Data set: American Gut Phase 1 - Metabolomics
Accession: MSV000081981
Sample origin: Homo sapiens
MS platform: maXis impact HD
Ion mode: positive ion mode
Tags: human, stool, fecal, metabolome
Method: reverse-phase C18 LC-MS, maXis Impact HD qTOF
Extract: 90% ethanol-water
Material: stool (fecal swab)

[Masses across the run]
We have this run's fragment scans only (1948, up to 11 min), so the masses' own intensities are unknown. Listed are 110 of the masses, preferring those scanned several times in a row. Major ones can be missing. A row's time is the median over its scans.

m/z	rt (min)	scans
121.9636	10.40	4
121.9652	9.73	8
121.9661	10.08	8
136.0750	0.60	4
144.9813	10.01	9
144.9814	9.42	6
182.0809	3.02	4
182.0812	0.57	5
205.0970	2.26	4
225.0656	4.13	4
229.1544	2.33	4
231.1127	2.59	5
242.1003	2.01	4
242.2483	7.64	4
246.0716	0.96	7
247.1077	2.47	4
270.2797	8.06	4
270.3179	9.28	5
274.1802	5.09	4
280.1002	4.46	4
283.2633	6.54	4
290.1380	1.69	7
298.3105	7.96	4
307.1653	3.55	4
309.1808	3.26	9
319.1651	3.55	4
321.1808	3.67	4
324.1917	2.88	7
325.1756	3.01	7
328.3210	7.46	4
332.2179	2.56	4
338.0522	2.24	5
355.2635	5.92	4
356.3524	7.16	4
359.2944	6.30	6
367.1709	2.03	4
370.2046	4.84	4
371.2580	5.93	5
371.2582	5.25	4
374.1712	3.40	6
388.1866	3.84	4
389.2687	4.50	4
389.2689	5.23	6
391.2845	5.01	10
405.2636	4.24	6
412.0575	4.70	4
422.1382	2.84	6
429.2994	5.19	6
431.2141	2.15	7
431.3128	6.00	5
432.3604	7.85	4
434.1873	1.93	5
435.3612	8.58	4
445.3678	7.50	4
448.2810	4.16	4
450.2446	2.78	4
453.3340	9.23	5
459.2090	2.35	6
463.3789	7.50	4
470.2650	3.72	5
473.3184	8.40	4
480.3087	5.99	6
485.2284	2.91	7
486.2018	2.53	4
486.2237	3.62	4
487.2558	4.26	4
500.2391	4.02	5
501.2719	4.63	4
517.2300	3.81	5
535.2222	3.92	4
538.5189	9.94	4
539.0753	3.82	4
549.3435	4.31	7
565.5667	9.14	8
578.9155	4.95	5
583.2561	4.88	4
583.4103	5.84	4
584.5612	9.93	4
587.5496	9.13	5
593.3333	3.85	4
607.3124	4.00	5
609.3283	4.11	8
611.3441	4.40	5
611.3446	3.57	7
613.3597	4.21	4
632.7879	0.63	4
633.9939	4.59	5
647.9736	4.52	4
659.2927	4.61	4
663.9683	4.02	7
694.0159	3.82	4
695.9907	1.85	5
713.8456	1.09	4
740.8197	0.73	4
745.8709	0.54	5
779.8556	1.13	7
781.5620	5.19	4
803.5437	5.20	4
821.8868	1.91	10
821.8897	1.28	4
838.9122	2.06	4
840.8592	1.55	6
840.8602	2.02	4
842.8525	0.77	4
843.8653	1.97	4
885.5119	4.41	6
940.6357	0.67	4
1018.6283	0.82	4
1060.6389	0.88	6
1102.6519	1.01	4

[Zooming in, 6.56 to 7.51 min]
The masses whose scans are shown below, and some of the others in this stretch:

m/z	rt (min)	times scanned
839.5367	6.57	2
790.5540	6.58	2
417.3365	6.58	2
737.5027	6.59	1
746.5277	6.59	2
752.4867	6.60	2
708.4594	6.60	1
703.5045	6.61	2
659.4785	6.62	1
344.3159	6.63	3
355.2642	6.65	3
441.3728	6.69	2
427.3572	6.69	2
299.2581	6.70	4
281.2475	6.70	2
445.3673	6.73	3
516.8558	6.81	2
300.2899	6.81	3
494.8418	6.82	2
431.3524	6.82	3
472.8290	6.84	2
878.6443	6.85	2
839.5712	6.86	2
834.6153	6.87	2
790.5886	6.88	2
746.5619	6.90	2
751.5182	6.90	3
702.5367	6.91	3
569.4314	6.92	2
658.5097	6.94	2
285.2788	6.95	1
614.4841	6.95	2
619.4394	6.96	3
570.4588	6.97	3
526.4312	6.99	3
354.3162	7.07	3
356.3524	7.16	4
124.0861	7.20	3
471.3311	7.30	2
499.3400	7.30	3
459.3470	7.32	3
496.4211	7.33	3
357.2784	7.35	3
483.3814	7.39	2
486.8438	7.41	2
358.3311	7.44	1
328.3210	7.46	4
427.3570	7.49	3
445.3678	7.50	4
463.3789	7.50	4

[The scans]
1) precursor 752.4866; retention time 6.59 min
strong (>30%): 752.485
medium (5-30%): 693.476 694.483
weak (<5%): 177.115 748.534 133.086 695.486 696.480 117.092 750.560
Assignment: Small ions: 133.086 C6H13O3+. Candidate ion formulas, none certain: C48H66NO6+, score 0.11. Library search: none.

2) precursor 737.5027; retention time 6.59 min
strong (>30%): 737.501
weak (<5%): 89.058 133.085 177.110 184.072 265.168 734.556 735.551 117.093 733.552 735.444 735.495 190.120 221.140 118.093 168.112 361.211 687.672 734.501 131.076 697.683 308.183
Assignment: Small ions: 168.112 C8H14N3O+. No formula scored well. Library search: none.

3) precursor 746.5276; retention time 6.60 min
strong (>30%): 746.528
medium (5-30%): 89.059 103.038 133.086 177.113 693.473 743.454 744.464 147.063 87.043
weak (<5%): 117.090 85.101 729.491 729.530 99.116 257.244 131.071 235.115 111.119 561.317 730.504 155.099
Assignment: Composition C36H76NO14+; not identified further. Class: Carboxylic acids and derivatives.
Peaks:
- 85.101 C6H13+
- 87.043 C4H7O2+
- 89.059 C4H9O2+
- 99.116 C7H15+
- 103.038 C4H7O3+
- 117.090 C6H13O2+
- 131.071 C6H11O3+
- 133.086 C6H13O3+
- 177.113 C11H15NO+•
- 693.473 C36H69O12+
- 746.528 C36H76NO14+ precursor

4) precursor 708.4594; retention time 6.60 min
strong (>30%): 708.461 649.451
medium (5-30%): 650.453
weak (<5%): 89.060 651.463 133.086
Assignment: Small ions: 133.086 C6H13O3+, 89.060 C4H9O2+. Candidate ion formulas, none certain: C39H67NO8P+, score 0.68. Top candidate: [M+H]+ of C39H66NO8P. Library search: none.

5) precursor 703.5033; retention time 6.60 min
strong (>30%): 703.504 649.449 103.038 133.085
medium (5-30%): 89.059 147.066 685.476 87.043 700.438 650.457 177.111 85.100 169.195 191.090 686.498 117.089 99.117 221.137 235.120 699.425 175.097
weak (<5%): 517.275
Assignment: Small ions: 169.195 C12H25+, 103.038 C4H7O3+, 99.117 C7H15+, 89.059 C4H9O2+, 87.043 C4H7O2+. Commonly read as 89.059 (polyethylene glycol unit), though other structures fit. No formula scored well. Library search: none.

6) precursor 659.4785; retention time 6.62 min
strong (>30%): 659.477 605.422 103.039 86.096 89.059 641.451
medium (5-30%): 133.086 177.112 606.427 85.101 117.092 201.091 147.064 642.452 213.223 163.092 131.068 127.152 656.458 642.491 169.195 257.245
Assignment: Small ions: 169.195 C12H25+, 133.086 C6H13O3+, 103.039 C4H7O3+, 89.059 C4H9O2+, 86.096 C5H12N+, 85.101 C6H13+. Commonly read as 133.086 (polyethylene glycol unit), 89.059 (polyethylene glycol unit), 86.096 (leucine or isoleucine immonium), though other structures fit. No formula scored well. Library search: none.

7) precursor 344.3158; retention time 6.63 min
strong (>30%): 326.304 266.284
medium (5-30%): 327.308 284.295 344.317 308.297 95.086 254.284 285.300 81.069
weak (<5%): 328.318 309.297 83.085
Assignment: Likely the lipid Cer 20:0;O2 (C20H41NO3, [M+H]+).
Peaks:
- 95.086 C7H11+
- 254.284 C17H36N+
- 266.284 C18H36N+
- 284.295 C18H38NO+
- 326.304 C20H40NO2+
- 344.317 C20H42NO3+ precursor

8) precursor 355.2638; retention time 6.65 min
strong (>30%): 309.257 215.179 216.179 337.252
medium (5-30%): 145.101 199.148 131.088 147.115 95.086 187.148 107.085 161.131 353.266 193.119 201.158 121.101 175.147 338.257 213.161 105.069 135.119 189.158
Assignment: Composition C24H35O2+; not identified further.
Peaks:
- 95.086 C7H11+
- 105.069 C8H9+
- 107.085 C8H11+
- 121.101 C9H13+
- 145.101 C11H13+
- 147.115 C11H15+
- 161.131 C12H17+
- 175.147 C13H19+
- 187.148 C14H19+
- 199.148 C15H19+
- 215.179 C16H23+
- 309.257 C23H33+
- 337.252 C24H33O+

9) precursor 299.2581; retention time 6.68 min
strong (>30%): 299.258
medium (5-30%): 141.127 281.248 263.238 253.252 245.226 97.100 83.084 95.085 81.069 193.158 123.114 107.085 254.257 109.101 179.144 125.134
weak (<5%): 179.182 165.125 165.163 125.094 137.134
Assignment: Likely formula C18H34O3 ([M+H]+, ion C18H35O3+).
Chance of each structure for C18H34O3 [M+H]+:
- 10-Oxooctadecanoic acid, CCCCCCCCC(=O)CCCCCCCCC(=O)O: 0.26
- FA 18:1+1O, CCCCCCCCC1OC1CCCCCCCC(=O)O: 0.05
- none of these: 0.69
Peaks:
- 81.069 C6H9+
- 83.084 C6H11+
- 95.085 C7H11+
- 97.100 C7H13+
- 107.085 C8H11+
- 109.101 C8H13+
- 141.127 C9H17O+
- 165.163 C12H21+
- 245.226 C18H29+
- 253.252 C17H33O+
- 281.248 C18H33O2+
- 299.258 C18H35O3+ precursor

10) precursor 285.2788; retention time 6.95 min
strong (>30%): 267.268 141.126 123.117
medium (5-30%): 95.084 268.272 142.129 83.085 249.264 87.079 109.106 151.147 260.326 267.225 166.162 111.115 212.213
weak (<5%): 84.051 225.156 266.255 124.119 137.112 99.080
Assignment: Likely formula C18H36O2 ([M+H]+, ion C18H37O2+).
Peaks:
- 83.085 C6H11+
- 99.080 C6H11O+
- 123.117 C9H15+
- 141.126 C9H17O+
- 151.147 C11H19+
- 267.268 C18H35O+

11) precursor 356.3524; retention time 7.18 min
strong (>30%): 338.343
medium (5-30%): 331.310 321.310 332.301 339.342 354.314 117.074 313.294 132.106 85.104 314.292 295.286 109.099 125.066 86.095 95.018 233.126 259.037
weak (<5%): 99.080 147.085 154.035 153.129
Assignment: Composition C22H46NO2+; not identified further.

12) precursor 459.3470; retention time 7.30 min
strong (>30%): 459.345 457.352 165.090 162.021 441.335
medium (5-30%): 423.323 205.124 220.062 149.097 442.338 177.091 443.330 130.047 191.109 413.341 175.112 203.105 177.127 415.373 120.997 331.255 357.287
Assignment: Best ion formula, uncertain: C29H47O4+.

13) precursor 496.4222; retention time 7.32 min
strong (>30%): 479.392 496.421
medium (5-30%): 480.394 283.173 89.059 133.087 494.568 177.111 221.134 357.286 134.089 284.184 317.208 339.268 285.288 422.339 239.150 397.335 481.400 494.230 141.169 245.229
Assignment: Best ion formula, uncertain: C26H58NO7+. A better scan would help confirm this.

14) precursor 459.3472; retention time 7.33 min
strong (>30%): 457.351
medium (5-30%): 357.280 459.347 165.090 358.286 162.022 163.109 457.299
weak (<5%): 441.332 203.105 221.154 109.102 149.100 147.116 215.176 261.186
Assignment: Best ion formula, uncertain: C29H47O4+. Some main peaks are unassigned, so the spectrum may be mixed.

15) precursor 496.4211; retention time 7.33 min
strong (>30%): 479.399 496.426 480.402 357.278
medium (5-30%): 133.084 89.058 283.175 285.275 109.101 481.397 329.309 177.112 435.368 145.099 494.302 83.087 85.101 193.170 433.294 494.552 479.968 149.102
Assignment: Best ion formula, uncertain: C26H58NO7+. A better scan would help confirm this.

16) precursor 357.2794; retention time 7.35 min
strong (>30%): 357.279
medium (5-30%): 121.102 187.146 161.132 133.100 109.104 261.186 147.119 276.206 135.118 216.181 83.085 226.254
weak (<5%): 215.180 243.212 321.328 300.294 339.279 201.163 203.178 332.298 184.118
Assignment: Composition C24H37O2+; not identified further.

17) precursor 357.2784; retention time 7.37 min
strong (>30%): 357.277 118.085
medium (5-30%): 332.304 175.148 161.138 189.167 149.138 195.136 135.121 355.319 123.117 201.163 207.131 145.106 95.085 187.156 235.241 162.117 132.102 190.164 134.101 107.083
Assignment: Best ion formula, uncertain: C24H37O2+. Some main peaks are unassigned, so the spectrum may be mixed.

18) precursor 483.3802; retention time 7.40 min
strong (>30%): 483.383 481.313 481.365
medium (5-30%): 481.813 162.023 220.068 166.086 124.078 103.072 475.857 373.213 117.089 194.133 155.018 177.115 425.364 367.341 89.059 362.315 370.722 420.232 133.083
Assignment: Small ions: 89.059 C4H9O2+. Commonly read as 89.059 (polyethylene glycol unit), though other structures fit. No formula scored well. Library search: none.

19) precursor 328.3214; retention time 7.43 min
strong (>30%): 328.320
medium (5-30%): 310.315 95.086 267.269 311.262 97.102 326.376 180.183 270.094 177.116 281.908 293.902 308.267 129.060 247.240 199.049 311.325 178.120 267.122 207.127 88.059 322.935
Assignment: Composition C20H42NO2+; not identified further.

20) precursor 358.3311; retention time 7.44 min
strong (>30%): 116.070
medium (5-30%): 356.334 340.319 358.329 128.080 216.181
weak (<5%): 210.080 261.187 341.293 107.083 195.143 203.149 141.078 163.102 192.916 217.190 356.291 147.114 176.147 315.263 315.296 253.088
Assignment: Composition C21H44NO3+; not identified further.
Peaks:
- 116.070 C5H10NO2+
- 340.319 C21H42NO2+
- 358.329 C21H44NO3+ precursor

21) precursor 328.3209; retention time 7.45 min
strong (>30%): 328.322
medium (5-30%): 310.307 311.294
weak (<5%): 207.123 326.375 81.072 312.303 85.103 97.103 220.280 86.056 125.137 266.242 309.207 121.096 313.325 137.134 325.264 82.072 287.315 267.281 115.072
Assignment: Composition C20H42NO2+; not identified further.

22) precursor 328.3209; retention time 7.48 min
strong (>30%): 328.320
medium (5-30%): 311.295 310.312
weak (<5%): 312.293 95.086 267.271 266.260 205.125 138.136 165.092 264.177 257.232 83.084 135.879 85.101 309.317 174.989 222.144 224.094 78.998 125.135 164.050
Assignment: Composition C20H42NO2+; not identified further.

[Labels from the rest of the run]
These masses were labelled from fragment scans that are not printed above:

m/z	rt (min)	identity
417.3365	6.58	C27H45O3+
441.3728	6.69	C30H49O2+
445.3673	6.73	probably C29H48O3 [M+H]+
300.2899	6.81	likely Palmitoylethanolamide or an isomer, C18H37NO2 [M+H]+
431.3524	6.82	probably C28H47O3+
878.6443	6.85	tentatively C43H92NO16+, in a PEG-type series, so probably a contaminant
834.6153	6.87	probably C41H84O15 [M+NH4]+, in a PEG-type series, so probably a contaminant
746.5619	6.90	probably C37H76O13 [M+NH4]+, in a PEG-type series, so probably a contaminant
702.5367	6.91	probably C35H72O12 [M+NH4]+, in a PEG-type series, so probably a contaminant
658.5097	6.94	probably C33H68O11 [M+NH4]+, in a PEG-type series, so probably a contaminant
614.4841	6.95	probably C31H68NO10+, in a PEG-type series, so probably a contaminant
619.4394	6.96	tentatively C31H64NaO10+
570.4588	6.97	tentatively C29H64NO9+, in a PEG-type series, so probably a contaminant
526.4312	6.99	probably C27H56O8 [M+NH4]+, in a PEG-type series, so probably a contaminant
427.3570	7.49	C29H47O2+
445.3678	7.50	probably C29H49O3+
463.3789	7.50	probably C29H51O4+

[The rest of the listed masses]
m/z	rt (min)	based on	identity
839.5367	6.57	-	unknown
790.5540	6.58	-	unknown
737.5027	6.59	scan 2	unknown
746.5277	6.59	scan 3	C36H76NO14+
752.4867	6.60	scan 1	unknown
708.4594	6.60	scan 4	unknown
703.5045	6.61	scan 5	unknown
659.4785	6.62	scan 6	unknown
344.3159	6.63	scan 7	likely Cer 20:0;O2, C20H41NO3 [M+H]+
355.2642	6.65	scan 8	C24H35O2+
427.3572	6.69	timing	probably [M+H-H2O]+ of the molecule that gives 445.3673 (C29H48O3)
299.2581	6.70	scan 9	probably C18H34O3 [M+H]+
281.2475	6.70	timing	probably [M+H-H2O]+ of the molecule that gives 299.2581 (C18H34O3)
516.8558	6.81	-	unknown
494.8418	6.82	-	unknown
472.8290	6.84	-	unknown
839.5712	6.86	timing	probably [M+Na]+ of the molecule that gives 834.6153 (C41H84O15), in a PEG-type series, so probably a contaminant
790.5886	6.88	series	probably a PEG-type polymer or detergent, in a series with steps of C2H4O
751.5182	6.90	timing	probably [M+Na]+ of the molecule that gives 746.5619 (C37H76O13), in a PEG-type series, so probably a contaminant
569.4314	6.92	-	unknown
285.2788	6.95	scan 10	probably C18H36O2 [M+H]+
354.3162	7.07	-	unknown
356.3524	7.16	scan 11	probably C22H46NO2+
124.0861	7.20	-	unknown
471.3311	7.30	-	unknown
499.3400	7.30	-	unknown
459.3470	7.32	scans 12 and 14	tentatively C29H47O4+
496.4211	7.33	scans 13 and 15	tentatively C26H58NO7+
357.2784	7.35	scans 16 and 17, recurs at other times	probably C24H37O2+ (perhaps background, or a peak's tail)
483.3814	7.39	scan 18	unknown
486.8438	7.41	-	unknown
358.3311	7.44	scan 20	C21H44NO3+
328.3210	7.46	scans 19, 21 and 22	probably C20H42NO2+

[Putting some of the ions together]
- At 6.70 min, 2 masses probably come from one molecule, C18H34O3: 299.2581 [M+H]+ and 281.2475 [M+H-H2O]+.
- At 6.73 min, 2 masses probably come from one molecule, C29H48O3: 445.3673 [M+H]+ and 427.3572 [M+H-H2O]+.
- At 6.87 min, 2 masses probably come from one molecule, C41H84O15, in a PEG-type series, so probably a contaminant: 834.6153 [M+NH4]+ and 839.5712 [M+Na]+.
- At 6.90 min, 2 masses probably come from one molecule, C37H76O13, in a PEG-type series, so probably a contaminant: 746.5619 [M+NH4]+ and 751.5182 [M+Na]+.